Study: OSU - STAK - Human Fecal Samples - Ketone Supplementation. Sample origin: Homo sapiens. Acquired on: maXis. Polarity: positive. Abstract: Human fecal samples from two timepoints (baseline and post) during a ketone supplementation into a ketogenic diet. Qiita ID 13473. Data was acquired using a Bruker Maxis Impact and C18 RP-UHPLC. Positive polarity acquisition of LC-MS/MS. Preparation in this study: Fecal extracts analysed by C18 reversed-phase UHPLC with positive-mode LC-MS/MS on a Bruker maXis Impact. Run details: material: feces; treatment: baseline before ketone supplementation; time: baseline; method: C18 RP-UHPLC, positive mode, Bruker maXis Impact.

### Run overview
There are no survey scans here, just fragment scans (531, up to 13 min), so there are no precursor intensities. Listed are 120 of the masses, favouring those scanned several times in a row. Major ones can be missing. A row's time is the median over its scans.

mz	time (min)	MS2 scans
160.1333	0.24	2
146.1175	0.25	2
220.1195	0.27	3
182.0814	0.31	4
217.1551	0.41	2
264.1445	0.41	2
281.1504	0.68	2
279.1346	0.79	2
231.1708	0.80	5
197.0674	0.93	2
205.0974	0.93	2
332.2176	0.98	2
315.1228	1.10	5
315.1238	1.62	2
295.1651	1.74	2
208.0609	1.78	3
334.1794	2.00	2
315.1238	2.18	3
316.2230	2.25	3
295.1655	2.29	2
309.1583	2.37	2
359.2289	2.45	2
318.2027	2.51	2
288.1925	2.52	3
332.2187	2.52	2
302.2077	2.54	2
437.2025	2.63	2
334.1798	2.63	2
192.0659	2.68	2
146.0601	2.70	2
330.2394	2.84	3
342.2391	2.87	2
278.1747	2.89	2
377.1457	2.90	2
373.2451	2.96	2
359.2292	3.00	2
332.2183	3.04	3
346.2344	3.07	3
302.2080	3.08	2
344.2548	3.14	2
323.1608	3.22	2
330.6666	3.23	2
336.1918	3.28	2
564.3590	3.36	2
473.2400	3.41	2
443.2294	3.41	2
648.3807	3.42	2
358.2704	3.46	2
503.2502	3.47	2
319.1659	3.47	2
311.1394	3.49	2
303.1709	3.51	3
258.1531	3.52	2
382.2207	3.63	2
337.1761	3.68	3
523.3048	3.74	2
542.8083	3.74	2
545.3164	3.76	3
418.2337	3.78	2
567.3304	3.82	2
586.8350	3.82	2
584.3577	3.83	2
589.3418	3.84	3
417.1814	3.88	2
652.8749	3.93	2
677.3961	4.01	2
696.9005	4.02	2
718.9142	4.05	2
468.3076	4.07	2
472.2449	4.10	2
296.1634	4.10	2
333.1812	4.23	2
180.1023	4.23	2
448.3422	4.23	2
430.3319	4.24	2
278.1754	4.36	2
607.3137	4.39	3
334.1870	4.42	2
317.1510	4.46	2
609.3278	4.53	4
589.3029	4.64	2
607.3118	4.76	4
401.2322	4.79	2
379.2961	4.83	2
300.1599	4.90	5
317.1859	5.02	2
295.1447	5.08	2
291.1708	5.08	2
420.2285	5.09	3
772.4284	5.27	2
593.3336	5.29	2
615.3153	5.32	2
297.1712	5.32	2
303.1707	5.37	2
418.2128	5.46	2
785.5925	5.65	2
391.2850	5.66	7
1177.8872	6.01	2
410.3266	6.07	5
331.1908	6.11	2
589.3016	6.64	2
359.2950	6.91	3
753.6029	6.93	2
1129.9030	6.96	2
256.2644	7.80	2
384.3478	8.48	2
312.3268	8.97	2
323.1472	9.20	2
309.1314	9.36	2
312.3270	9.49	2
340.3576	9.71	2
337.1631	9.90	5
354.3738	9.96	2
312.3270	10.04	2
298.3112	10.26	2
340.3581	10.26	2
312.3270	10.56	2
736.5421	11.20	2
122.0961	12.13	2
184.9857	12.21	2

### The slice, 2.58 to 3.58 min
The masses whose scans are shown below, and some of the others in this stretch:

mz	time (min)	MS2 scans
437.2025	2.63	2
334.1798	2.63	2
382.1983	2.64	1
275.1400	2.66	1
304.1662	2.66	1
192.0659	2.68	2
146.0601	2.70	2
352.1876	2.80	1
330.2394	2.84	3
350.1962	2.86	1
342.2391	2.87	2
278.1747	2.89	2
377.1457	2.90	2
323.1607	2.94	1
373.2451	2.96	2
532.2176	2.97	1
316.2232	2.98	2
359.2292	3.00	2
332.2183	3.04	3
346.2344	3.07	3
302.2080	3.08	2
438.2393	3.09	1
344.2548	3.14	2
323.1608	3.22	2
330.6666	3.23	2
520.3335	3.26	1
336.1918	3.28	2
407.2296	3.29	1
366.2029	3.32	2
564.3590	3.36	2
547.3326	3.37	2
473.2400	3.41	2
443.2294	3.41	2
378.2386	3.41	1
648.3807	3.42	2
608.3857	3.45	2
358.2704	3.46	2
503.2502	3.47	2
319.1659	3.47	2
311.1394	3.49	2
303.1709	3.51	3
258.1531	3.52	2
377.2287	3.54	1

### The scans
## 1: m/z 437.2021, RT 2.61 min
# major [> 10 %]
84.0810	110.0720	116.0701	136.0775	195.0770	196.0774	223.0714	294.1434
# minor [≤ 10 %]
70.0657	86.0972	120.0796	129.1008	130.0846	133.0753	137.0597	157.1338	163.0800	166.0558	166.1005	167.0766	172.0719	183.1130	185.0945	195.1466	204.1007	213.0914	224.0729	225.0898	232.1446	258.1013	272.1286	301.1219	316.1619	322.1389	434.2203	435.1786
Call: Best ion formula, uncertain: C20H29N4O7+.
Fragment ions:
- 70.0657 C4H8N+
- 84.0810 C5H10N+
- 86.0972 C5H12N+
- 110.0720 C5H8N3+
- 116.0701 C5H10NO2+
- 133.0753 C8H9N2+
- 137.0597 C8H9O2+
- 183.1130 C9H15N2O2+
- 195.0770 C9H11N2O3+
- 223.0714 C10H11N2O4+
- 232.1446 C13H18N3O+
- 272.1286 C16H18NO3+
- 294.1434 C14H20N3O4+
- 322.1389 C15H20N3O5+

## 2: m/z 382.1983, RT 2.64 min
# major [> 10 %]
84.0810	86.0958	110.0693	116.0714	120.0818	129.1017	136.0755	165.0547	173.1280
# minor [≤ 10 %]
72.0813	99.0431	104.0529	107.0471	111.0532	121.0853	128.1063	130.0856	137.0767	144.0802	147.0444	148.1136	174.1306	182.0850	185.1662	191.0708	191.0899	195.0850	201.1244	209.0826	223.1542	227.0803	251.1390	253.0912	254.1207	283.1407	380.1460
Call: Best ion formula, uncertain: C18H28N3O6+.
Fragment ions:
- 72.0813 C4H10N+
- 84.0810 C5H10N+
- 86.0958 C5H12N+
- 99.0431 C5H7O2+
- 116.0714 C5H10NO2+
- 121.0853 C5H13O3+
- 128.1063 C7H14NO+
- 129.1017 C6H13N2O+
- 130.0856 C6H12NO2+
- 136.0755 C8H10NO+
- 144.0802 C10H10N+
- 147.0444 C9H7O2+
- 165.0547 C9H9O3+
- 173.1280 C8H17N2O2+
- 191.0708 C11H11O3+
- 223.1542 C10H23O5+
- 251.1390 C13H19N2O3+
Chance of each structure for C18H27N3O6 [M+H]+:
- Ser-Leu-Tyr, CC(C)CC(NC(=O)C(N)CO)C(=O)NC(Cc1ccc(O)cc1)C(=O)O: 0.15
- Ser-Ile-Tyr, CCC(C)C(NC(=O)C(N)CO)C(=O)NC(Cc1ccc(O)cc1)C(=O)O: 0.09
- Ile-Ser-Tyr, CCC(C)C(N)C(=O)NC(CO)C(=O)NC(Cc1ccc(O)cc1)C(=O)O: 0.08
- Thr-Val-Tyr, CC(C)C(NC(=O)C(N)C(C)O)C(=O)NC(Cc1ccc(O)cc1)C(=O)O: 0.05
- Leu-Ser-Tyr, CC(C)CC(N)C(=O)NC(CO)C(=O)NC(Cc1ccc(O)cc1)C(=O)O: 0.05
- something else: 0.58

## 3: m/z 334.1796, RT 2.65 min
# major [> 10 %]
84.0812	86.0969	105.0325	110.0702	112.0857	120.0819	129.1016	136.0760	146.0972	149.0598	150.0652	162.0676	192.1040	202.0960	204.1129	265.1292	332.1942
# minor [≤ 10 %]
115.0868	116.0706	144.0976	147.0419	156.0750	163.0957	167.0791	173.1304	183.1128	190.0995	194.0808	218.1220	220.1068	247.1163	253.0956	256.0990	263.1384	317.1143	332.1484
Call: Low-mass fragments fit 146.0972 C10H12N+, 136.0760 C8H10NO+, 116.0706 C5H10NO2+, 115.0868 C5H11N2O+, 86.0969 C5H12N+, 84.0812 C5H10N+. Formula: undetermined. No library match.

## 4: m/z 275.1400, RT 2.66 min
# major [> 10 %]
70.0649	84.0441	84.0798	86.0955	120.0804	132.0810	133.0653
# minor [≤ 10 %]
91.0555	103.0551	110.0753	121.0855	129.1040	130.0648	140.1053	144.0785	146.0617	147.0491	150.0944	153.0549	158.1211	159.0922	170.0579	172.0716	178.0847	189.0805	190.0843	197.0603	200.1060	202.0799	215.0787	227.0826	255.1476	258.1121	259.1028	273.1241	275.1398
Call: Likely formula C15H18N2O3 ([M+H]+, ion C15H19N2O3+). Likely class: Carboxylic acids and derivatives.
Fragment ions:
- 70.0649 C4H8N+
- 84.0441 C4H6NO+
- 84.0798 C5H10N+
- 86.0955 C5H12N+
- 103.0551 C8H7+
- 130.0648 C9H8N+
- 132.0810 C9H10N+
- 133.0653 C9H9O+
- 159.0922 C10H11N2+
- 197.0603 C13H9O2+
- 200.1060 C13H14NO+
- 275.1398 C15H19N2O3+ (precursor)

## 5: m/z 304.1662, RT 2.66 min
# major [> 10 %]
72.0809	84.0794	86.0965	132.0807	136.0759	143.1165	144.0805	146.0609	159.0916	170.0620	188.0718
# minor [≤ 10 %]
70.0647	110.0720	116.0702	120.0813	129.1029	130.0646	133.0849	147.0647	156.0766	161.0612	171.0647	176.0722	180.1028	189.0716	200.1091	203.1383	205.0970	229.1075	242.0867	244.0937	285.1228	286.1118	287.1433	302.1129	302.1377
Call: Tentatively tryptophylvaline, CC(C)C(NC(=O)C(N)Cc1c[nH]c2ccccc12)C(=O)O or a related isomer (C16H21N3O3, [M+H]+).
Fragment ions:
- 70.0647 C4H8N+
- 72.0809 C4H10N+
- 86.0965 C5H12N+
- 110.0720 C5H8N3+
- 116.0702 C5H10NO2+
- 129.1029 C6H13N2O+
- 130.0646 C9H8N+
- 132.0807 C9H10N+
- 136.0759 C8H10NO+
- 144.0805 C10H10N+
- 146.0609 C9H8NO+
- 156.0766 C6H10N3O2+
- 159.0916 C10H11N2+
- 205.0970 C11H13N2O2+

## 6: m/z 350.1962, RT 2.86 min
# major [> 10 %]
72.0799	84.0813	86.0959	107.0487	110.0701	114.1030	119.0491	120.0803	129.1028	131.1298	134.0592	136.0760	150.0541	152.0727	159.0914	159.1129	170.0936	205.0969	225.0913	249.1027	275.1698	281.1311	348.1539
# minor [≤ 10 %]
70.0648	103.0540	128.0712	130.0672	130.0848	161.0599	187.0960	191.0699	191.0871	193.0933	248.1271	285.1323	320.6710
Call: Best ion formula, uncertain: C19H28NO5+.
Fragment ions:
- 70.0648 C4H8N+
- 72.0799 C4H10N+
- 84.0813 C5H10N+
- 86.0959 C5H12N+
- 103.0540 C8H7+
- 107.0487 C7H7O+
- 119.0491 C8H7O+
- 128.0712 C6H10NO2+
- 134.0592 C8H8NO+
- 136.0760 C8H10NO+
- 150.0541 C8H8NO2+
- 161.0599 C10H9O2+
- 187.0960 C9H15O4+
- 191.0699 C11H11O3+
- 248.1271 C14H18NO3+

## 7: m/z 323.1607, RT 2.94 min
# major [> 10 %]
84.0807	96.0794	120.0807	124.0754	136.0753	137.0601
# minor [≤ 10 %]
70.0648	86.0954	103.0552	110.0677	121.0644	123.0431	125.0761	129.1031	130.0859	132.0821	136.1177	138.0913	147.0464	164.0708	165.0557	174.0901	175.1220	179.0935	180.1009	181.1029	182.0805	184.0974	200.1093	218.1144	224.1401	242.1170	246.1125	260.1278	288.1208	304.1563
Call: Ion formula C16H23N2O5+; adduct and structure open.
Fragment ions:
- 84.0807 C5H10N+
- 86.0954 C5H12N+
- 124.0754 C7H10NO+
- 129.1031 C6H13N2O+
- 136.0753 C8H10NO+
- 137.0601 C8H9O2+
- 138.0913 C8H12NO+
- 164.0708 C9H10NO2+
- 182.0805 C9H12NO3+
- 246.1125 C14H16NO3+
- 260.1278 C15H18NO3+

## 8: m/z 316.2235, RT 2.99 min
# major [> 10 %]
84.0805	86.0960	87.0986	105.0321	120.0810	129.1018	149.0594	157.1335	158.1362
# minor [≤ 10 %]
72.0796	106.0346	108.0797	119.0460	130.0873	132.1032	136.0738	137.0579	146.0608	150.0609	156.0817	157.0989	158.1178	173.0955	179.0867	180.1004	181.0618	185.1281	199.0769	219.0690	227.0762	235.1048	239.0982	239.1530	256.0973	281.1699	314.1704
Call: Likely formula C15H29N3O4 ([M+H]+, ion C15H30N3O4+).
Fragment ions:
- 84.0805 C5H10N+
- 86.0960 C5H12N+
- 105.0321 C5H3N3+•
- 119.0460 C3H7N2O3+
- 129.1018 C6H13N2O+
- 146.0608 C9H8NO+
- 149.0594 C9H9O2+
- 157.1335 C8H17N2O+
- 158.1178 C8H16NO2+
- 173.0955 C12H13O+
- 185.1281 C9H17N2O2+
Chance of each structure for C15H29N3O4 [M+H]+:
- Ala-Leu-Leu, CC(C)CC(NC(=O)C(CC(C)C)NC(=O)C(C)N)C(=O)O: 0.12
- Ala-Leu-Ile, CCC(C)C(NC(=O)C(CC(C)C)NC(=O)C(C)N)C(=O)O: 0.05
- Ala-Ile-Ile, CCC(C)C(NC(=O)C(NC(=O)C(C)N)C(C)CC)C(=O)O: 0.04
- Ala-Ile-Leu, CCC(C)C(NC(=O)C(C)N)C(=O)NC(CC(C)C)C(=O)O: 0.04
- something else: 0.75

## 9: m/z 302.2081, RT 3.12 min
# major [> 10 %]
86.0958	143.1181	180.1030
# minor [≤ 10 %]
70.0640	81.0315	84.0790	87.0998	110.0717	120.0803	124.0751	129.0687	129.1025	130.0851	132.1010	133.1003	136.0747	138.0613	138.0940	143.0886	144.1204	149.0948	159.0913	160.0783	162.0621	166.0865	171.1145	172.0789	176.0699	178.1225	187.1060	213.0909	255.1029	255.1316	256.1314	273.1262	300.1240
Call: Likely formula C14H27N3O4 ([M+H]+, ion C14H28N3O4+).
Fragment ions:
- 86.0958 C5H12N+
- 110.0717 C5H8N3+
- 124.0751 C7H10NO+
- 129.1025 C6H13N2O+
- 132.1010 C6H14NO2+
- 143.1181 C7H15N2O+
Chance of each structure for C14H27N3O4 [M+H]+:
- Gly-Ile-Ile, CCC(C)C(NC(=O)C(NC(=O)CN)C(C)CC)C(=O)O: 0.07
- Gly-Leu-Ile, CCC(C)C(NC(=O)C(CC(C)C)NC(=O)CN)C(=O)O: 0.04
- Gly-Ile-Leu, CCC(C)C(NC(=O)CN)C(=O)NC(CC(C)C)C(=O)O: 0.03
- something else: 0.86

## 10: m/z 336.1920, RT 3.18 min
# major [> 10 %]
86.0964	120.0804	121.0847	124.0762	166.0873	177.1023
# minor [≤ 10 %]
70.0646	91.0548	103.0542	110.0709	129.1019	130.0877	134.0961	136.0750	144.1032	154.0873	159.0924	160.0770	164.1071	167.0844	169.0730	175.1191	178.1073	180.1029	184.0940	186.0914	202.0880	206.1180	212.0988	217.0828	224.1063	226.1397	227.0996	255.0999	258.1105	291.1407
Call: Likely formula C17H25N3O4 ([M+H]+, ion C17H26N3O4+).
Fragment ions:
- 70.0646 C4H8N+
- 86.0964 C5H12N+
- 91.0548 C7H7+
- 103.0542 C8H7+
- 110.0709 C5H8N3+
- 124.0762 C7H10NO+
- 129.1019 C6H13N2O+
- 136.0750 C8H10NO+
- 159.0924 C10H11N2+
- 164.1071 C10H14NO+
- 167.0844 C13H11+
- 177.1023 C10H13N2O+
- 224.1063 C15H14NO+
Chance of each structure for C17H25N3O4 [M+H]+:
- Gly-Phe-Leu, CC(C)CC(NC(=O)C(Cc1ccccc1)NC(=O)CN)C(=O)O: 0.08
- Gly-Leu-Phe, CC(C)CC(NC(=O)CN)C(=O)NC(Cc1ccccc1)C(=O)O: 0.07
- Gly-Phe-Ile, CCC(C)C(NC(=O)C(Cc1ccccc1)NC(=O)CN)C(=O)O: 0.06
- Phe-Gly-Ile, CCC(C)C(NC(=O)CNC(=O)C(N)Cc1ccccc1)C(=O)O: 0.04
- something else: 0.75

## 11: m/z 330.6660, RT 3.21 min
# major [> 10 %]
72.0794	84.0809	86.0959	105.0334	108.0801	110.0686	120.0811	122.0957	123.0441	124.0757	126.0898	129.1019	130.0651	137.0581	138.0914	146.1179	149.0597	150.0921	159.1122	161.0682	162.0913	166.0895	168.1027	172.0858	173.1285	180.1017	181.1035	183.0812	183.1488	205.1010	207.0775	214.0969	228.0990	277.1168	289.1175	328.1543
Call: Low-mass fragments fit 130.0651 C9H8N+, 124.0757 C7H10NO+, 123.0441 C7H7O2+, 122.0957 C8H12N+, 108.0801 C7H10N+, 86.0959 C5H12N+, 84.0809 C5H10N+. Formula: undetermined. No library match.

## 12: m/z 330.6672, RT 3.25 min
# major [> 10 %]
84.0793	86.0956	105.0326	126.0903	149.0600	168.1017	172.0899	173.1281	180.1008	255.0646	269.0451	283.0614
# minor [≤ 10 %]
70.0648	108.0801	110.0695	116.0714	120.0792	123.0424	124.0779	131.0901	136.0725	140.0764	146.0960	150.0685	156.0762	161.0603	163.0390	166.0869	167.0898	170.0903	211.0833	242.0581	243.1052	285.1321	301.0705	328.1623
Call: Low-mass fragments fit 108.0801 C7H10N+, 86.0956 C5H12N+, 70.0648 C4H8N+. Formula: undetermined. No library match.

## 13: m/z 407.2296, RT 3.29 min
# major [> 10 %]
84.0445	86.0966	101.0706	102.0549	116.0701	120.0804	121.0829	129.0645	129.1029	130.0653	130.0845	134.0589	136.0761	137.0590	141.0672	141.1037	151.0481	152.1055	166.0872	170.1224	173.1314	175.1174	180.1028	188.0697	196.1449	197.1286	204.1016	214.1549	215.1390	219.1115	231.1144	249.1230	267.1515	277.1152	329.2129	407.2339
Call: Best ion formula, uncertain: C20H31N4O5+.
Fragment ions:
- 84.0445 C4H6NO+
- 86.0966 C5H12N+
- 101.0706 C4H9N2O+
- 102.0549 C4H8NO2+
- 116.0701 C5H10NO2+
- 129.1029 C6H13N2O+
- 130.0653 C9H8N+
- 134.0589 C6H6N4+•
- 136.0761 C8H10NO+
- 137.0590 C8H9O2+
- 152.1055 C7H12N4+•
- 173.1314 C13H17+
- 188.0697 C11H10NO2+
- 196.1449 C10H18N3O+
- 197.1286 C10H17N2O2+
- 204.1016 C12H14NO2+
- 214.1549 C10H20N3O2+
- 215.1390 C10H19N2O3+
- 219.1115 C12H15N2O2+
- 249.1230 C13H17N2O3+
Chance of each structure for C20H30N4O5 [M+H]+:
- Gln-Leu-Phe, CC(C)CC(NC(=O)C(N)CCC(N)=O)C(=O)NC(Cc1ccccc1)C(=O)O: 0.15
- Leu-Gln-Phe, CC(C)CC(N)C(=O)NC(CCC(N)=O)C(=O)NC(Cc1ccccc1)C(=O)O: 0.09
- something else: 0.76

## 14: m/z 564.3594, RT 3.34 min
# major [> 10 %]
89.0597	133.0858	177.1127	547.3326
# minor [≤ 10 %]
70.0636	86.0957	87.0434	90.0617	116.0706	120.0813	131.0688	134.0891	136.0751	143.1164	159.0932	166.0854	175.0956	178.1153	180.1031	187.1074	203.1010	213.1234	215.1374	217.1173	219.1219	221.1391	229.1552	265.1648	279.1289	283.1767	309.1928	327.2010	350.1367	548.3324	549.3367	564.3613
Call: Tentative: dodecaethylene glycol (C24H50O13, [M+NH4]+), C(COCCOCCOCCO)OCCOCCOCCOCCOCCOCCOCCOCCO, or a close isomer.
Fragment ions:
- 87.0434 C4H7O2+
- 89.0597 C4H9O2+
- 133.0858 C6H13O3+
- 175.0956 C8H15O4+
- 177.1127 C8H17O4+
- 221.1391 C10H21O5+
- 265.1648 C12H25O6+
- 547.3326 C24H51O13+
- 564.3613 C24H54NO13+ (precursor)

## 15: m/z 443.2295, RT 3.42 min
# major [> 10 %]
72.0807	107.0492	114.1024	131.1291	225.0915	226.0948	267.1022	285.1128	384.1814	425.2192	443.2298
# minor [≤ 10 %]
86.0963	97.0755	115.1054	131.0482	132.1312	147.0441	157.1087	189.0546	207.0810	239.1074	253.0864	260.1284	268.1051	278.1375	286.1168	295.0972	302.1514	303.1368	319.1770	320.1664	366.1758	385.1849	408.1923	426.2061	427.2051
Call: Likely formula C23H30N4O5 ([M+H]+, ion C23H31N4O5+).
Fragment ions:
- 72.0807 C4H10N+
- 97.0755 C5H9N2+
- 107.0492 C7H7O+
- 114.1024 C5H12N3+
- 131.1291 C5H15N4+
- 147.0441 C9H7O2+
- 189.0546 C11H9O3+
- 225.0915 C15H13O2+
- 253.0864 C16H13O3+
- 260.1284 C15H18NO3+
- 267.1022 C17H15O3+
- 278.1375 C15H20NO4+
- 285.1128 C17H17O4+
- 295.0972 C18H15O4+
- 303.1368 C21H19O2+
- 319.1770 C16H23N4O3+
- 384.1814 C22H26NO5+
- 408.1923 C23H26N3O4+
- 425.2192 C23H29N4O4+
- 443.2298 C23H31N4O5+ (precursor)

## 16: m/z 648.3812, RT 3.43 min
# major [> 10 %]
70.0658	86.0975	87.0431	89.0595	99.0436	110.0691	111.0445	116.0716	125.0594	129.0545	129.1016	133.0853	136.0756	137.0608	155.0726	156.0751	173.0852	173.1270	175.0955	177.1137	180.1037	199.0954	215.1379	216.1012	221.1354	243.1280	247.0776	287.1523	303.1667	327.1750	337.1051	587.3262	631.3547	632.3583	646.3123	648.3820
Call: Ion formula C28H58NO15+; adduct and structure open.
Fragment ions:
- 87.0431 C4H7O2+
- 89.0595 C4H9O2+
- 99.0436 C5H7O2+
- 111.0445 C6H7O2+
- 125.0594 C7H9O2+
- 129.0545 C6H9O3+
- 133.0853 C6H13O3+
- 155.0726 C11H9N+•
- 175.0955 C8H15O4+
- 177.1137 C11H15NO+•
- 199.0954 C10H15O4+
- 216.1012 C13H14NO2+
- 287.1523 C17H21NO3+•
- 327.1750 C24H23O+
- 337.1051 C20H17O5+
- 587.3262 C26H51O14+
- 631.3547 C28H55O15+
- 648.3820 C28H58NO15+ (precursor)

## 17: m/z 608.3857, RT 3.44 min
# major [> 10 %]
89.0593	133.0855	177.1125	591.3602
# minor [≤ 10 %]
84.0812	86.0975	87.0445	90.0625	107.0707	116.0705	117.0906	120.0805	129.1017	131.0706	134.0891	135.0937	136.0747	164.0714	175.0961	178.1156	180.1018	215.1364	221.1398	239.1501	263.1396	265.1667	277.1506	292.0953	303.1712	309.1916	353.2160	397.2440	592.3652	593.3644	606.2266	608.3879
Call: Tentative: HO-PEG13-OH (C26H54O14, [M+NH4]+), O(CCOCCOCCO)CCOCCOCCOCCOCCOCCOCCOCCOCCOCCO, or a close isomer.
Fragment ions:
- 87.0445 C4H7O2+
- 89.0593 C4H9O2+
- 117.0906 C6H13O2+
- 133.0855 C6H13O3+
- 177.1125 C8H17O4+
- 309.1916 C14H29O7+
- 608.3879 C26H58NO14+ (precursor)

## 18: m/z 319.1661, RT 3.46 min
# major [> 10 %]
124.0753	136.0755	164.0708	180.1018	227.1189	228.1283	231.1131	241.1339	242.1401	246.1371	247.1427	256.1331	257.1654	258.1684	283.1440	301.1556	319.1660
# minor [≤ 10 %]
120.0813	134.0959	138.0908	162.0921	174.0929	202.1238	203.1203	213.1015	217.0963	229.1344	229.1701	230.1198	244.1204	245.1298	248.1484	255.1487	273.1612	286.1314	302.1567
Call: Likely formula C17H22N2O4 ([M+H]+, ion C17H23N2O4+).
Fragment ions:
- 124.0753 C7H10NO+
- 134.0959 C9H12N+
- 136.0755 C8H10NO+
- 138.0908 C8H12NO+
- 162.0921 C10H12NO+
- 164.0708 C9H10NO2+
- 213.1015 C13H13N2O+
- 217.0963 C12H13N2O2+
- 227.1189 C14H15N2O+
- 229.1701 C15H21N2+
- 231.1131 C13H15N2O2+
- 241.1339 C15H17N2O+
- 242.1401 C15H18N2O+•
- 246.1371 C14H18N2O2+•
- 255.1487 C16H19N2O+
- 256.1331 C16H18NO2+
- 257.1654 C16H21N2O+
- 283.1440 C17H19N2O2+
- 301.1556 C17H21N2O3+
- 319.1660 C17H23N2O4+ (precursor)

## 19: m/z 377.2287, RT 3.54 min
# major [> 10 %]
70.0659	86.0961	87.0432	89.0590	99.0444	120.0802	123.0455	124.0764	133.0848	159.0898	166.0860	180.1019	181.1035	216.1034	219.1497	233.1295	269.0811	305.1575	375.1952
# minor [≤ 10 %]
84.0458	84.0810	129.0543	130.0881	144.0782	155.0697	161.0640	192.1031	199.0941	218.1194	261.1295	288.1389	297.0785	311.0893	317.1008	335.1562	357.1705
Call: Low-mass fragments fit 124.0764 C7H10NO+, 99.0444 C5H7O2+, 89.0590 C4H9O2+, 87.0432 C4H7O2+, 86.0961 C5H12N+, 84.0810 C5H10N+. Formula: undetermined. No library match.

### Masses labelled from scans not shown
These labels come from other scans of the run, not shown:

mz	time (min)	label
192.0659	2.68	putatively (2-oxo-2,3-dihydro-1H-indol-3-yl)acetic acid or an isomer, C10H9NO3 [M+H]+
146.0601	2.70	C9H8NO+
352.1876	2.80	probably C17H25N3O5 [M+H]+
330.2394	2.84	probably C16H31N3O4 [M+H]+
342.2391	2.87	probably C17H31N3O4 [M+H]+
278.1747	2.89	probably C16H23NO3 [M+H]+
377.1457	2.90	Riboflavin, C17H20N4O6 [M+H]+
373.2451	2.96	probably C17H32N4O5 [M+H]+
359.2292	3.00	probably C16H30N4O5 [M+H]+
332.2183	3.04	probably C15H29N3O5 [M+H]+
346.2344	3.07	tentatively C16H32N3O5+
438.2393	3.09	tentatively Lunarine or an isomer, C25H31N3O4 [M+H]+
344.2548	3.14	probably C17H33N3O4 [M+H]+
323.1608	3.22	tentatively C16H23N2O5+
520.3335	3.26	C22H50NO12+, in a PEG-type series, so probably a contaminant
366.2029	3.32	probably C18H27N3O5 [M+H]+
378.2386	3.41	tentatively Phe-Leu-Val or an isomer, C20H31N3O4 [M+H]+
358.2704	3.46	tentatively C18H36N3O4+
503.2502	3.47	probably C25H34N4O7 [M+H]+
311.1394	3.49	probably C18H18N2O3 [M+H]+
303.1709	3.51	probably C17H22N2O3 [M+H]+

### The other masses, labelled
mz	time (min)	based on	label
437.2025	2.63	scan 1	tentatively C20H29N4O7+
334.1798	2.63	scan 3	not assigned
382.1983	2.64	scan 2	tentatively C18H28N3O6+
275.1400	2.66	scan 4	probably C15H18N2O3 [M+H]+
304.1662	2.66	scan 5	tentatively tryptophylvaline or an isomer, C16H21N3O3 [M+H]+
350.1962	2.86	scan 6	tentatively C19H28NO5+
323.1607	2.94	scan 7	C16H23N2O5+
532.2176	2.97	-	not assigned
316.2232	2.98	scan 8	probably C15H29N3O4 [M+H]+
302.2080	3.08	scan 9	probably C14H27N3O4 [M+H]+
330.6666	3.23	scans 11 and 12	not assigned
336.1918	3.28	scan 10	probably C17H25N3O4 [M+H]+
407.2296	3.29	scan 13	tentatively C20H31N4O5+
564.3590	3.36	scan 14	tentatively dodecaethylene glycol or an isomer, C24H50O13 [M+NH4]+, usually a lab contaminant
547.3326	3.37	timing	probably [M+H]+ of the molecule that gives 564.3590 (tentatively dodecaethylene glycol or an isomer), usually a lab contaminant
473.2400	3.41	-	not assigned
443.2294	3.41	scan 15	probably C23H30N4O5 [M+H]+
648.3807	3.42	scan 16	C28H58NO15+, in a PEG-type series, so probably a contaminant
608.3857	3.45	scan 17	tentatively HO-PEG13-OH or an isomer, C26H54O14 [M+NH4]+, usually a lab contaminant
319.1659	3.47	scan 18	probably C17H22N2O4 [M+H]+
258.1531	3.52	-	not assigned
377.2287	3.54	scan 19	not assigned

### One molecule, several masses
- At 3.36 min, 2 masses probably come from one molecule, tentatively dodecaethylene glycol or an isomer (C24H50O13), usually a lab contaminant: 564.3590 [M+NH4]+ and 547.3326 [M+H]+.